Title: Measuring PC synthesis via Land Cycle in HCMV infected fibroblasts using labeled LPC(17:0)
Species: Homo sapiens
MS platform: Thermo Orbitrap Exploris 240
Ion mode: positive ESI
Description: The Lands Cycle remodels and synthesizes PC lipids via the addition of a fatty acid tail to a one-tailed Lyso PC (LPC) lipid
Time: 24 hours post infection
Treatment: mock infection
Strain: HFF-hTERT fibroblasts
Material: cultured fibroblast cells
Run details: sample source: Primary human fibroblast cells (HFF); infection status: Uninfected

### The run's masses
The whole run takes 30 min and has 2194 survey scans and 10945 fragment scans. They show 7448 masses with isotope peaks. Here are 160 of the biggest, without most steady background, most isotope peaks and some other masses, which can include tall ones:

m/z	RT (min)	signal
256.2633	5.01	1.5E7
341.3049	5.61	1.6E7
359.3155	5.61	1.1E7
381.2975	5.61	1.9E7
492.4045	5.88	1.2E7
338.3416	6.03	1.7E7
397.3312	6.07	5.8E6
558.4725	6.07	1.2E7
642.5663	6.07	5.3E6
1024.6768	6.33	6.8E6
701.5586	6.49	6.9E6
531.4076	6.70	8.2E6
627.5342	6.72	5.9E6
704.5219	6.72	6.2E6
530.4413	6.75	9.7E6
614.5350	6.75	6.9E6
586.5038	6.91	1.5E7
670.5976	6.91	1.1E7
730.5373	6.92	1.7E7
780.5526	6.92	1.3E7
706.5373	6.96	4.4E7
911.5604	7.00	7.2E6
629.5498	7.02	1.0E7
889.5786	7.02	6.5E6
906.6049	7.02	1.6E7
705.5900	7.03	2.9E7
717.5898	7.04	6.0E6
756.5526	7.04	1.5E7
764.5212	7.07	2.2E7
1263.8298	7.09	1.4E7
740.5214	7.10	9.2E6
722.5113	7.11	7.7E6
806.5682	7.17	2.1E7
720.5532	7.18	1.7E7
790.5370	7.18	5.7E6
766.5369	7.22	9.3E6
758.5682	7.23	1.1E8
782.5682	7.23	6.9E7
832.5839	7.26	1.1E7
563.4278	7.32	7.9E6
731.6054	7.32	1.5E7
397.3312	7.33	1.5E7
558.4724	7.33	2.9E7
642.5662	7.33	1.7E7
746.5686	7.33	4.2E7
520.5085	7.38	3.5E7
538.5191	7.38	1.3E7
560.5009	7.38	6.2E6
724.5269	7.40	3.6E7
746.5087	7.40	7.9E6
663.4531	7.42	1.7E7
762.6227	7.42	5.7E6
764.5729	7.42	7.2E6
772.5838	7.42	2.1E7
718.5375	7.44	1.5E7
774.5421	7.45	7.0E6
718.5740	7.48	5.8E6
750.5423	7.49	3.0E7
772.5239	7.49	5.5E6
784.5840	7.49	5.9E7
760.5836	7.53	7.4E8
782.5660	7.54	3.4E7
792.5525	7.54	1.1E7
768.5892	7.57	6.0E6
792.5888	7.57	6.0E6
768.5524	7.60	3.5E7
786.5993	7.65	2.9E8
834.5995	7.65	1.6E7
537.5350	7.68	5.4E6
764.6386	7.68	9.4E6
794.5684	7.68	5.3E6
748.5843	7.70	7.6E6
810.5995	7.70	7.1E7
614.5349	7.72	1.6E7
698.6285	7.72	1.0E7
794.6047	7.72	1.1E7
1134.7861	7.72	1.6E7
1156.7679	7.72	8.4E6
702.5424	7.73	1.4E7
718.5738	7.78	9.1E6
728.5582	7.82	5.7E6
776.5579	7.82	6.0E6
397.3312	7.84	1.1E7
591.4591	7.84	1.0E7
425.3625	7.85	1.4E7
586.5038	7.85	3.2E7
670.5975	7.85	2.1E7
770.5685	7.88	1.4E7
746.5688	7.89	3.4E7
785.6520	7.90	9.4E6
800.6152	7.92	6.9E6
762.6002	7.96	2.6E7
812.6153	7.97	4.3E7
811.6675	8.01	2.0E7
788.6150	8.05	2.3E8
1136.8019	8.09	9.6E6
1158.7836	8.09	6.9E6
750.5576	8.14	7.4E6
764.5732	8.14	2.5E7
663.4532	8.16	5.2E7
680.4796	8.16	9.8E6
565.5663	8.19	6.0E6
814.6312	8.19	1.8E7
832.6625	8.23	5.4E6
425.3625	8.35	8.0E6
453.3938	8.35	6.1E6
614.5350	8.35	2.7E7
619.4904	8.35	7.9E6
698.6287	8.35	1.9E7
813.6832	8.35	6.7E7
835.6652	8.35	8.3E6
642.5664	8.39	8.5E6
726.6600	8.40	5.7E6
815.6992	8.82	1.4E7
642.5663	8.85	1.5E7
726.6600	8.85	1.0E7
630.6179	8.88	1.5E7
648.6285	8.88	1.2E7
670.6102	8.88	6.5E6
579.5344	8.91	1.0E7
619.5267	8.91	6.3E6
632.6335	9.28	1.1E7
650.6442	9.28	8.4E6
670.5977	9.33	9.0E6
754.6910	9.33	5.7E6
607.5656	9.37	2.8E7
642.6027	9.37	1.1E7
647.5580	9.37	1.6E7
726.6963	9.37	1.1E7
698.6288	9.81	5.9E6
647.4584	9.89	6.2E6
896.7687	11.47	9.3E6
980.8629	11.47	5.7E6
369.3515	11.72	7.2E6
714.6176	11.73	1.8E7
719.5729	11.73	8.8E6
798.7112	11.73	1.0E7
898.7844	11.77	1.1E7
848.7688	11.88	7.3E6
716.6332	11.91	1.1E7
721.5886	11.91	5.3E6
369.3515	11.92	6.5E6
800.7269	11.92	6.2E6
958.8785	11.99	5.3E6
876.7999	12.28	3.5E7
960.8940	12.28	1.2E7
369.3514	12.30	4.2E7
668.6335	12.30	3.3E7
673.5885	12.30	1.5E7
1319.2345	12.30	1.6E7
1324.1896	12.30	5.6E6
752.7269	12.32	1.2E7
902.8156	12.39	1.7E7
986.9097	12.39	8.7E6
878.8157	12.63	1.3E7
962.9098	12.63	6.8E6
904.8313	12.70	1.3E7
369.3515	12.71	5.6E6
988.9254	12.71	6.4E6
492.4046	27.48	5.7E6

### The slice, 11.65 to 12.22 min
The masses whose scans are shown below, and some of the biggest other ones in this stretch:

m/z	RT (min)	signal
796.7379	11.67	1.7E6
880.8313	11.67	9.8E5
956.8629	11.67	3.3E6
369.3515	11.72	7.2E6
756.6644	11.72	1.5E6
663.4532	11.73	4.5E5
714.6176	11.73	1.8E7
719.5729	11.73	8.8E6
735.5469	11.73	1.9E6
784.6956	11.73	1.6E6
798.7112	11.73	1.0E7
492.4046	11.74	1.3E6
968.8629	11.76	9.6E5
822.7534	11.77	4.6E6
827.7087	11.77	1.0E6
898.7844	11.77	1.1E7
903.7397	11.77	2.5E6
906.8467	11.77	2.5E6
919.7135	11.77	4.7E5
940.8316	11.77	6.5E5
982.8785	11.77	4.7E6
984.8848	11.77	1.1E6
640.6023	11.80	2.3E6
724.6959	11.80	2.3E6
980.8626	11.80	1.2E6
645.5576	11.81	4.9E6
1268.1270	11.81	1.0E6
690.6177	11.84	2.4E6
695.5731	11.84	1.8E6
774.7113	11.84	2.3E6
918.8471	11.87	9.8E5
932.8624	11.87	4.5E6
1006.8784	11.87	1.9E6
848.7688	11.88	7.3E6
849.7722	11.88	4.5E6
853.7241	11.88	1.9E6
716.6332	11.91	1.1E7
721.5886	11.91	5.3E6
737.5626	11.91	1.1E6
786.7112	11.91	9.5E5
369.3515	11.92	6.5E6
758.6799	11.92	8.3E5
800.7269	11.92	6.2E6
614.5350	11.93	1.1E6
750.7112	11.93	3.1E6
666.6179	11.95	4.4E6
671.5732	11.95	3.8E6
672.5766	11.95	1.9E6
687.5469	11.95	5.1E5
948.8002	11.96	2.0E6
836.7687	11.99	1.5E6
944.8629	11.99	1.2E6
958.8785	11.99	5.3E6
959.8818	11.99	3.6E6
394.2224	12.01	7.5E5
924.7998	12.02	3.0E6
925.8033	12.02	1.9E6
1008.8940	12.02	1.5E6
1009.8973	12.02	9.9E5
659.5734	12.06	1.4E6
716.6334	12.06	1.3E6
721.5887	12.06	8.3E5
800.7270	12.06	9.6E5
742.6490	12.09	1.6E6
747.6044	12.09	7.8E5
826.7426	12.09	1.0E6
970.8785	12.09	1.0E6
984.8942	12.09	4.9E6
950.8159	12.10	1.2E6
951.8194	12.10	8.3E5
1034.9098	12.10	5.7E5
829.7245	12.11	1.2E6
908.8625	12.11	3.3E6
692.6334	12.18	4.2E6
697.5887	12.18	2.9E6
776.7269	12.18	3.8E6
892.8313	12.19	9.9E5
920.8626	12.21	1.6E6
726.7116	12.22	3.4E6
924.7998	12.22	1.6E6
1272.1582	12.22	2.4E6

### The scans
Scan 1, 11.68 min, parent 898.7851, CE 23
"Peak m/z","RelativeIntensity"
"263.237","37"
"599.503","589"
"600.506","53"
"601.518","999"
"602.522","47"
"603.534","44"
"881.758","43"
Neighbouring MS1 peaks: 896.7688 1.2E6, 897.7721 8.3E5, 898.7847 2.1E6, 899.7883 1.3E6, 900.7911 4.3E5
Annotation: Lipid: TG 54:5 (C57H100O6, [M+NH4]+).
Peak assignments: 599.503: C39H67O4+; 601.518: C39H69O4+; 603.534: C39H71O4+; 881.758: C57H101O6+ loss of NH3

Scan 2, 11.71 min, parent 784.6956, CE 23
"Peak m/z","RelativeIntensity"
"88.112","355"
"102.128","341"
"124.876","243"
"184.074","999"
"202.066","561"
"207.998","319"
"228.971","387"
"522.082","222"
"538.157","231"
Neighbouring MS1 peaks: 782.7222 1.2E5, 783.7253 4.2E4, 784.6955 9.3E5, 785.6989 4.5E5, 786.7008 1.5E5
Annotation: No annotation.

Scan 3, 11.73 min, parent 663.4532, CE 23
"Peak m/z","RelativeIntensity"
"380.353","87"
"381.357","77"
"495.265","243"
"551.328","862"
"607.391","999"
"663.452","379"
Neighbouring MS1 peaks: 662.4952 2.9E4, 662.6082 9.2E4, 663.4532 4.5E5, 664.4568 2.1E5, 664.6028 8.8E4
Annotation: [M+H]+ of C42H63O4P, probably Tris(2,4-di-tert-butylphenyl)phosphate, CC(C)(C)c1ccc(OP(=O)(Oc2ccc(C(C)(C)C)cc2C(C)(C)C)Oc2ccc(C(C)(C)C)cc2C(C)(C)C)c(C(C)(C)C)c1. Estimated probability 0.78.
Peak assignments: 495.265: C30H40O4P+ loss of C12H24; 551.328: C34H48O4P+ loss of C8H16; 607.391: C38H56O4P+ loss of C4H8; 663.452: C42H64O4P+ precursor
Candidates for C42H63O4P [M+H]+, with the chance of each: Tris(2,4-di-tert-butylphenyl)phosphate, CC(C)(C)c1ccc(OP(=O)(Oc2ccc(C(C)(C)C)cc2C(C)(C)C)Oc2ccc(C(C)(C)C)cc2C(C)(C)C)c(C(C)(C)C)c1 (78%); none of these (22%)

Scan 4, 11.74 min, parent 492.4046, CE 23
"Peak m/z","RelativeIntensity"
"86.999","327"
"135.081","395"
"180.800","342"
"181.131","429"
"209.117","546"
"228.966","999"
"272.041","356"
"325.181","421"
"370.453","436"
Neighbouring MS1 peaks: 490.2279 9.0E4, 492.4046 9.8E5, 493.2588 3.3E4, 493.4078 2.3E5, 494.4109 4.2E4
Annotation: Ion formula probably C30H54NO4+. This scan alone may not settle the call. Some main peaks are unassigned, so the spectrum may be mixed.

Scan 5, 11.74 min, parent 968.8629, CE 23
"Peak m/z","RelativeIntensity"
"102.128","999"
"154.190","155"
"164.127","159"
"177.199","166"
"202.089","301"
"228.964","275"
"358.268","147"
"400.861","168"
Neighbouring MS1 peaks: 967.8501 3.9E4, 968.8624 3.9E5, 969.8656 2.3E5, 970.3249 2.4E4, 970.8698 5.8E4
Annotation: Ion formula probably C62H114NO6+. This scan alone may not settle the call.

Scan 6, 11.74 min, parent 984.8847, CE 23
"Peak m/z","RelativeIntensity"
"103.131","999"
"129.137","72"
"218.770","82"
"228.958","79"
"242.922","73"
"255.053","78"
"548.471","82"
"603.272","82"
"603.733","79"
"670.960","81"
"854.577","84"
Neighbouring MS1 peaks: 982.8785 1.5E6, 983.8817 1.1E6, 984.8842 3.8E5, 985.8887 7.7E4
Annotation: Ion formula probably C63H116NO6+. The selected precursor is its M+2 isotope peak.

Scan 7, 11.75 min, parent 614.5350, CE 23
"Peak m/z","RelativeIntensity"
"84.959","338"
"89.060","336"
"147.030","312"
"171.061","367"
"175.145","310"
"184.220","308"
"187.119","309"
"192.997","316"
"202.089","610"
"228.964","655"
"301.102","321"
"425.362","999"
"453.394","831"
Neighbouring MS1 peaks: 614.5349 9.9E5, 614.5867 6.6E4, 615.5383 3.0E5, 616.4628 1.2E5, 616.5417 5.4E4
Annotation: Ion formula probably C36H72NO6+.

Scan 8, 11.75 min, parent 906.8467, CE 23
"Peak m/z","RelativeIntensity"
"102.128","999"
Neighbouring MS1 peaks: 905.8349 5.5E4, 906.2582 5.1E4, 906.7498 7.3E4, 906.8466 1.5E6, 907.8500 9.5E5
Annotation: Ion formula probably C57H112NO6+. Estimated probability 0.82.

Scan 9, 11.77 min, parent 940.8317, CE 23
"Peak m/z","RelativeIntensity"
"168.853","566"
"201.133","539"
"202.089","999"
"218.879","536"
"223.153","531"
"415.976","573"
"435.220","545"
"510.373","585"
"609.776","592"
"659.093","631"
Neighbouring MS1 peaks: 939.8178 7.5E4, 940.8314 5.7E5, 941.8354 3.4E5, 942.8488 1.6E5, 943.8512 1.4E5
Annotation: Ion formula probably C60H110NO6+.

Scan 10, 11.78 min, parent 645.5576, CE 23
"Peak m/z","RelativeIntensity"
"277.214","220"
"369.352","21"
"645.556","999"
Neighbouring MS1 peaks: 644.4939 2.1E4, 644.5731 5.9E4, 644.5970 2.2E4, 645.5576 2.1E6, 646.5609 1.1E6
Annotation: A weak lead: CE 16:1, C43H74O2, [M+Na]+. Estimated probability 0.69.
Peak assignments: 277.214: C16H30NaO2+; 369.352: C27H45+; 645.556: C43H74NaO2+ precursor

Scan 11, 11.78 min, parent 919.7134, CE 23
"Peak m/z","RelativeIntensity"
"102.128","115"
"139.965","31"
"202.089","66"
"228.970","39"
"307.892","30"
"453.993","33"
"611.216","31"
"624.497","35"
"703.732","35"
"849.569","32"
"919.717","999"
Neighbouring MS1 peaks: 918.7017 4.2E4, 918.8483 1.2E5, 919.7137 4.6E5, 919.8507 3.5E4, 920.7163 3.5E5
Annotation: Comes out with scan 1, and together they fit one molecule, C57H100O6, as [M+NH4]+ there and [M+K]+ here. That would make the ion C57H100KO6+.

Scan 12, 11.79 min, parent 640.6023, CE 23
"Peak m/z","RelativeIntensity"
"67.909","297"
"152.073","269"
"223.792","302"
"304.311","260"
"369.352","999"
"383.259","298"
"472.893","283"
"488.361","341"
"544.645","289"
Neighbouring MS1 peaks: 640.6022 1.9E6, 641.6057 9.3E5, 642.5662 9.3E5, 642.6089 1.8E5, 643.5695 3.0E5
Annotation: Elutes with scan 10, and the two masses fit one molecule, C43H74O2, as [M+Na]+ there and [M+NH4]+ here. Lipid: CE 16:1 (C43H74O2, [M+NH4]+). Double-bond position and branching are not determined.
Peak assignments: 369.352: C27H45+

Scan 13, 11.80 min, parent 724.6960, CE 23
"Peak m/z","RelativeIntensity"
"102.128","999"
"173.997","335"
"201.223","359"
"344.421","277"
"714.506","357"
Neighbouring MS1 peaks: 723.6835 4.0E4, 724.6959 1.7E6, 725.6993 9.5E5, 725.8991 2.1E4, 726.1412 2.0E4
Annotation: Ion formula probably C49H90NO2+. Some main peaks are unassigned, so the spectrum may be mixed.

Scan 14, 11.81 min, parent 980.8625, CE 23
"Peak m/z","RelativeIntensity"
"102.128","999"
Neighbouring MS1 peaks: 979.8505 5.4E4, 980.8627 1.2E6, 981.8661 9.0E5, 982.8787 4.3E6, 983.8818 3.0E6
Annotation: Ion formula probably C63H114NO6+. Estimated probability 0.74.

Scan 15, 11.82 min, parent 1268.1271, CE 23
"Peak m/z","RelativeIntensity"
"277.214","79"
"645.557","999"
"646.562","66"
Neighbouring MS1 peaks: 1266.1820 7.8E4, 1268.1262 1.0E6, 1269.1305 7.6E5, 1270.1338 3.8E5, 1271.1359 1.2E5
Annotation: Elutes with scan 12, and together they fit one molecule, C43H74O2, as [M+NH4]+ there and [2M+Na]+ here. That would make the ion C86H148NaO4+.

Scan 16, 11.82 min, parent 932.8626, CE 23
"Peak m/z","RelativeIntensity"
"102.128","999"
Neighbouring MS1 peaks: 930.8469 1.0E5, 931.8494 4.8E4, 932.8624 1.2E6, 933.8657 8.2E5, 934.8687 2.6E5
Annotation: Composition C59H114NO6+; not identified further. This scan alone may not settle the call. Estimated probability 0.92.

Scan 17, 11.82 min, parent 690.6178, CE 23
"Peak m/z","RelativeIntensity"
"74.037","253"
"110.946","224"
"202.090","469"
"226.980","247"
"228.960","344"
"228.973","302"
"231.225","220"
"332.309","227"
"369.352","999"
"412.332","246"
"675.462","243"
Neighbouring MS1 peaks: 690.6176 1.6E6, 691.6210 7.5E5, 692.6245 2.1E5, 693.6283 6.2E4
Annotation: CE 20:4, C47H76O2, [M+NH4]+; cholesteryl ester by its class-specific fragments. The chain is known only by its carbons and double bonds.
Peak assignments: 369.352: C27H45+; 412.332: C28H44O2+•

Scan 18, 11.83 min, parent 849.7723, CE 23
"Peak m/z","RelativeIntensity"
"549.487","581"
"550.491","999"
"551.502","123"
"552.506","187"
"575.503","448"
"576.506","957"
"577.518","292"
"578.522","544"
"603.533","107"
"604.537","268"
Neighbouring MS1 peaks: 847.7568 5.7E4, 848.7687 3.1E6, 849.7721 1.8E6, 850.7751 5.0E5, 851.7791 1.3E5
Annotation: Composition C53H102NO6+; not identified further. The selected precursor is its M+1 isotope peak.

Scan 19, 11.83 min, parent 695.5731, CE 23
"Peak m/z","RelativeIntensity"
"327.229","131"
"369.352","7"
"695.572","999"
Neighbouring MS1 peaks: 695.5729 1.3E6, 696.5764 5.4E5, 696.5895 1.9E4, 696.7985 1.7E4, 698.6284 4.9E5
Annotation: Comes out with scan 17, and together they fit one molecule, C47H76O2, as [M+NH4]+ there and [M+Na]+ here. A weak lead: CE 20:4, C47H76O2, [M+Na]+. Another ion of the same compound would help confirm this. Estimated probability 0.53.
Peak assignments: 327.229: C20H32NaO2+; 369.352: C27H45+; 695.572: C47H76NaO2+ precursor

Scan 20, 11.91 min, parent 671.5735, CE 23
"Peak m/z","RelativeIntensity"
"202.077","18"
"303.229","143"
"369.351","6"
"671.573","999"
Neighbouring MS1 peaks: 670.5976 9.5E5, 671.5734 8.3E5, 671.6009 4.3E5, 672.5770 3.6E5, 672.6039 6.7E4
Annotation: Likely the lipid CE 18:2 (C45H76O2, [M+Na]+). Estimated probability 0.74.
Peak assignments: 303.229: C18H32NaO2+; 369.351: C27H45+; 671.573: C45H76NaO2+ precursor

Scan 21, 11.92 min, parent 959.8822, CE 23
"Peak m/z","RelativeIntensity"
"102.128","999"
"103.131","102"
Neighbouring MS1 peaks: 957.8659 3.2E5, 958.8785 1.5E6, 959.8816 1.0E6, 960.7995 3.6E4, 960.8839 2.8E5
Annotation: Ion formula probably C61H116NO6+. The selected precursor is its M+1 isotope peak. Estimated probability 0.87.

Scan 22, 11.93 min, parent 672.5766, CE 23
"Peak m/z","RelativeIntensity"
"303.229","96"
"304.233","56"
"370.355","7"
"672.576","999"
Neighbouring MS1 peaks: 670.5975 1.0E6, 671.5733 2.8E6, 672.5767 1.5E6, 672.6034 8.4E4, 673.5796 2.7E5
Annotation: A weak lead: CE 18:2, C45H76O2, [M+Na]+. The selected precursor is its M+1 isotope peak. Estimated probability 0.62.

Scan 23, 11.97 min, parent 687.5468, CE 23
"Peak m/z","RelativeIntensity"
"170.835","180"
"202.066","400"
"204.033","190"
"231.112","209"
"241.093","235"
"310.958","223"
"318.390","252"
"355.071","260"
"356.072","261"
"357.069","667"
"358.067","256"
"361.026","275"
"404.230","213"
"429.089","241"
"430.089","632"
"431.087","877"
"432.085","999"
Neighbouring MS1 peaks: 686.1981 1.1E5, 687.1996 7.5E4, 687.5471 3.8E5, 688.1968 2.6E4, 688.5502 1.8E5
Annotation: Elutes with scan 20, and the two masses fit one molecule, C45H76O2, as [M+Na]+ there and [M+K]+ here. So this ion is probably C45H76KO2+.

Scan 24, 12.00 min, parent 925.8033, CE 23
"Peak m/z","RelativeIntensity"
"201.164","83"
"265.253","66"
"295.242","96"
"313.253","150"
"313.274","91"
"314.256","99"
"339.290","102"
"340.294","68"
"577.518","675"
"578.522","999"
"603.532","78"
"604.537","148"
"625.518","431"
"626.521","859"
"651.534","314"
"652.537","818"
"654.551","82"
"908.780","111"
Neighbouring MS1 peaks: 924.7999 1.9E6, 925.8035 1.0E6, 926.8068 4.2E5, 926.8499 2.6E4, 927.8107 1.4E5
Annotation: Composition C59H106NO6+; not identified further. The selected precursor is its M+1 isotope peak.

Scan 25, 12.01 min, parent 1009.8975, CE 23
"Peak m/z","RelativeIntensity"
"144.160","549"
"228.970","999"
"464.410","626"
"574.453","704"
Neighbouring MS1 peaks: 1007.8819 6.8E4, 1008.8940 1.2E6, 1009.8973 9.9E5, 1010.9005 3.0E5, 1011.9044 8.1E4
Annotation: Ion formula probably C65H118NO6+. The selected precursor is its M+1 isotope peak.

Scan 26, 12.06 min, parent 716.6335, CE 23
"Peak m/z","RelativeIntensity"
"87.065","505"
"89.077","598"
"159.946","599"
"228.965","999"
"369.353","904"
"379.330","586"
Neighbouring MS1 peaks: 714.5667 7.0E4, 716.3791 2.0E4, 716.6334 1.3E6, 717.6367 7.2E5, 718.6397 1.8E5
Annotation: Lipid: CE 22:5 (C49H78O2, [M+NH4]+). The chain is known only by its carbons and double bonds.

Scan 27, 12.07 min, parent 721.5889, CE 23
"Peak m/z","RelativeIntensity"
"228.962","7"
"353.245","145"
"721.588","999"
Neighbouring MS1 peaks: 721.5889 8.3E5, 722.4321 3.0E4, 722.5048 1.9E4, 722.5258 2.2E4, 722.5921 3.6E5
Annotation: Appears at about the same time as scan 26, and the two masses fit one molecule, C49H78O2, as [M+NH4]+ there and [M+Na]+ here. A weak lead: CE 22:5, C49H78O2, [M+Na]+. This scan alone may not settle the call. Estimated probability 0.62.
Peak assignments: 353.245: C22H34NaO2+; 721.588: C49H78NaO2+ precursor

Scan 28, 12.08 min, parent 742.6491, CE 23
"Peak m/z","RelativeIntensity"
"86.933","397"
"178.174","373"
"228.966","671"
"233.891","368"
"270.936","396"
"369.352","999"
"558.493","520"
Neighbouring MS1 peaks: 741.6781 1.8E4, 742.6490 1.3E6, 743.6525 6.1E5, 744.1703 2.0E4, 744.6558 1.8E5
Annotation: [M+NH4]+ of CE 24:6, C51H80O2 (rule-based lipid annotation).
Peak assignments: 369.352: C27H45+

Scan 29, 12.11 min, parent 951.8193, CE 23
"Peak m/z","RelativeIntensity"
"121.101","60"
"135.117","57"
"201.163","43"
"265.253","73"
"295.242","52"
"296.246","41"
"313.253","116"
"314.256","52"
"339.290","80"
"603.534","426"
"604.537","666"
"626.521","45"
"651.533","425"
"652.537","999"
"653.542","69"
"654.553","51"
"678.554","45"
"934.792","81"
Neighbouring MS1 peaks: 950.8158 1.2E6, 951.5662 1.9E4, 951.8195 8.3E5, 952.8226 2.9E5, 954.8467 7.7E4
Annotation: Composition C61H108NO6+; not identified further. The selected precursor is its M+1 isotope peak.

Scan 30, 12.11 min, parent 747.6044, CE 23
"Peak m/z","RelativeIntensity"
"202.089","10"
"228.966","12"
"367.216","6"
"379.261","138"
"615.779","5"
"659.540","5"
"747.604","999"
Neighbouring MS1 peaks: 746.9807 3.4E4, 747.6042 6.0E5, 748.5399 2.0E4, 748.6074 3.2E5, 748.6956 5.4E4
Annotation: Appears at about the same time as scan 28, and the two masses fit one molecule, C51H80O2, as [M+NH4]+ there and [M+Na]+ here. Likely the lipid CE 24:6 (C51H80O2, [M+Na]+). Another ion of the same compound would help confirm this. Estimated probability 0.76.
Peak assignments: 379.261: C24H36NaO2+; 747.604: C51H80NaO2+ precursor

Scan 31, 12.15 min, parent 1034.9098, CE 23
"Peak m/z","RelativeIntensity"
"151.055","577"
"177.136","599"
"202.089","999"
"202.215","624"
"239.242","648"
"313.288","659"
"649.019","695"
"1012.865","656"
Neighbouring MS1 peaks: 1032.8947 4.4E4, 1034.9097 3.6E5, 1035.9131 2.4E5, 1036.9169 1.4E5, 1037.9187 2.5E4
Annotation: Ion formula probably C67H120NO6+. Some main peaks are unassigned, so the spectrum may be mixed.

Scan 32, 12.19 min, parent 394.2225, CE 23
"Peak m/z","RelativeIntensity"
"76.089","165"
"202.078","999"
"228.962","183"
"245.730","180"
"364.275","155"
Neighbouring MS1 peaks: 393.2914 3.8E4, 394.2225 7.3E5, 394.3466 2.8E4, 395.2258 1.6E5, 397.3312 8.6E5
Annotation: Ranked ion formulas (unconfirmed): C21H32NO6+, score 0.13.

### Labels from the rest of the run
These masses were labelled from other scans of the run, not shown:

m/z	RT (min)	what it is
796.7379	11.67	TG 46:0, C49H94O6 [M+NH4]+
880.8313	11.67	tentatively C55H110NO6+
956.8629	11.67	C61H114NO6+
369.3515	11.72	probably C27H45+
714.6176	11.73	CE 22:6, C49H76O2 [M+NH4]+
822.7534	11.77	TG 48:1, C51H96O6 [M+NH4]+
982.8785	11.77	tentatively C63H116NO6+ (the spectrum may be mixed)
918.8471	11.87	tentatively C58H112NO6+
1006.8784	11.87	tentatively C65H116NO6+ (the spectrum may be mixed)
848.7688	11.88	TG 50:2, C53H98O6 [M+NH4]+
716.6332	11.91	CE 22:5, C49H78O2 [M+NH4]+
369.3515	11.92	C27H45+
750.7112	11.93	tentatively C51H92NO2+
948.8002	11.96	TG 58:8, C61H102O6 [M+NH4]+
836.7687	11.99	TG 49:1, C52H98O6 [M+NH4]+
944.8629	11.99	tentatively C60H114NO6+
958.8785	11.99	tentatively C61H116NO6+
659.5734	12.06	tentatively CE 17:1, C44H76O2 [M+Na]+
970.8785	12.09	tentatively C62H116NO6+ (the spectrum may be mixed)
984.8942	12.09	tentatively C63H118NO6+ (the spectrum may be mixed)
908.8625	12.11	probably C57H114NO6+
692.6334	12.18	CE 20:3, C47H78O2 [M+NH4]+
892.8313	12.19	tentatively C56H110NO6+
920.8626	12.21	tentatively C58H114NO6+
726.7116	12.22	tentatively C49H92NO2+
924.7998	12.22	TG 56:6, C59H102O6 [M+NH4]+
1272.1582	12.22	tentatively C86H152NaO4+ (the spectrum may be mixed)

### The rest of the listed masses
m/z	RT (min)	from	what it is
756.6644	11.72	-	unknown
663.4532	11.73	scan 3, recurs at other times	likely Tris(2,4-di-tert-butylphenyl)phosphate, C42H63O4P [M+H]+, usually a lab contaminant (perhaps background, or a peak's tail)
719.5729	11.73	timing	probably [M+Na]+ of the molecule that gives 714.6176 (CE 22:6)
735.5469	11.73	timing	probably [M+K]+ of the molecule that gives 714.6176 (CE 22:6)
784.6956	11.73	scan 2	unknown
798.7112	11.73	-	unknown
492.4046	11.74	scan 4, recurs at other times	tentatively C30H54NO4+ (the spectrum may be mixed) (perhaps background, or a peak's tail)
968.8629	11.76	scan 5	tentatively C62H114NO6+
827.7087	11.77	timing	probably [M+Na]+ of the molecule that gives 822.7534 (TG 48:1)
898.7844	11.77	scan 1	TG 54:5, C57H100O6 [M+NH4]+
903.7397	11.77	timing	probably [M+Na]+ of the molecule that gives 898.7844 (TG 54:5)
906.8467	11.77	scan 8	tentatively C57H112NO6+
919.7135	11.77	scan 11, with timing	probably [M+K]+ of the molecule that gives 898.7844 (TG 54:5)
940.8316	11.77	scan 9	tentatively C60H110NO6+
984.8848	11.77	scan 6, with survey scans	probably an isotope peak of 982.8785
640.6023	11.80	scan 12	CE 16:1, C43H74O2 [M+NH4]+
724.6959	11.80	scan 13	tentatively C49H90NO2+ (the spectrum may be mixed)
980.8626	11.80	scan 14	tentatively C63H114NO6+
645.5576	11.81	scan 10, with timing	probably [M+Na]+ of the molecule that gives 640.6023 (CE 16:1)
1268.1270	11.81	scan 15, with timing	probably [2M+Na]+ of the molecule that gives 640.6023 (CE 16:1)
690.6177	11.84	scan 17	CE 20:4, C47H76O2 [M+NH4]+
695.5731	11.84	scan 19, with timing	probably [M+Na]+ of the molecule that gives 690.6177 (CE 20:4)
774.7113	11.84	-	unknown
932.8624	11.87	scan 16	probably C59H114NO6+
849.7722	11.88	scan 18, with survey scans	probably an isotope peak of 848.7688
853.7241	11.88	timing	probably [M+Na]+ of the molecule that gives 848.7688 (TG 50:2)
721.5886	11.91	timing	probably [M+Na]+ of the molecule that gives 716.6332 (CE 22:5)
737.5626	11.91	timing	probably [M+K]+ of the molecule that gives 716.6332 (CE 22:5)
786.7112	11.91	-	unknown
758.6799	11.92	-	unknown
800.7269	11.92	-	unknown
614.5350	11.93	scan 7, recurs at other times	tentatively C36H72NO6+ (perhaps background, or a peak's tail)
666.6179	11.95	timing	probably [M+NH4]+ of the molecule that gives 671.5732 (likely CE 18:2)
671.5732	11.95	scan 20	likely CE 18:2, C45H76O2 [M+Na]+
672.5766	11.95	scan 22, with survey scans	probably an isotope peak of 671.5732
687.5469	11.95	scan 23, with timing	probably [M+K]+ of the molecule that gives 671.5732 (likely CE 18:2)
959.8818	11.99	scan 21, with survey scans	probably an isotope peak of 958.8785
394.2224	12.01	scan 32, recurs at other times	unknown (perhaps background, or a peak's tail)
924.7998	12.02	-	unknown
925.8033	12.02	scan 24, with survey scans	probably an isotope peak of 924.7998
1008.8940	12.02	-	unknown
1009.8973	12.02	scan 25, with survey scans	probably an isotope peak of 1008.8940
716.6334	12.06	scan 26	CE 22:5, C49H78O2 [M+NH4]+
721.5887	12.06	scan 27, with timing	probably [M+Na]+ of the molecule that gives 716.6334 (CE 22:5)
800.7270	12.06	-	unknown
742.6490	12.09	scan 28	CE 24:6, C51H80O2 [M+NH4]+
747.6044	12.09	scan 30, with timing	probably [M+Na]+ of the molecule that gives 742.6490 (CE 24:6)
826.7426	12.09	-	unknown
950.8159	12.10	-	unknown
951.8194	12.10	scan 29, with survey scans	probably an isotope peak of 950.8159
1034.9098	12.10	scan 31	tentatively C67H120NO6+ (the spectrum may be mixed)
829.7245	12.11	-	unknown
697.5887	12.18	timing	probably [M+Na]+ of the molecule that gives 692.6334 (CE 20:3)
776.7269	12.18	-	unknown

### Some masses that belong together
- At 11.73 min, 3 masses probably come from one molecule, CE 22:6 (C49H76O2): 714.6176 [M+NH4]+, 719.5729 [M+Na]+ and 735.5469 [M+K]+.
- At 11.77 min, 3 masses probably come from one molecule, TG 54:5 (C57H100O6): 898.7844 [M+NH4]+, 903.7397 [M+Na]+ and 919.7135 [M+K]+.
- At 11.77 min, 2 masses probably come from one molecule, TG 48:1 (C51H96O6): 822.7534 [M+NH4]+ and 827.7087 [M+Na]+.
- At 11.80 min, 3 masses probably come from one molecule, CE 16:1 (C43H74O2): 640.6023 [M+NH4]+, 645.5576 [M+Na]+ and 1268.1270 [2M+Na]+.
- At 11.84 min, 2 masses probably come from one molecule, CE 20:4 (C47H76O2): 690.6177 [M+NH4]+ and 695.5731 [M+Na]+.
- At 11.88 min, 2 masses probably come from one molecule, TG 50:2 (C53H98O6): 848.7688 [M+NH4]+ and 853.7241 [M+Na]+.
- At 11.91 min, 3 masses probably come from one molecule, CE 22:5 (C49H78O2): 716.6332 [M+NH4]+, 721.5886 [M+Na]+ and 737.5626 [M+K]+.
- At 11.95 min, 3 masses probably come from one molecule, likely CE 18:2 (C45H76O2): 671.5732 [M+Na]+, 666.6179 [M+NH4]+ and 687.5469 [M+K]+.
- At 12.06 min, 2 masses probably come from one molecule, CE 22:5 (C49H78O2): 716.6334 [M+NH4]+ and 721.5887 [M+Na]+.
- At 12.09 min, 2 masses probably come from one molecule, CE 24:6 (C51H80O2): 742.6490 [M+NH4]+ and 747.6044 [M+Na]+.
- At 12.18 min, 2 masses probably come from one molecule, CE 20:3 (C47H78O2): 692.6334 [M+NH4]+ and 697.5887 [M+Na]+.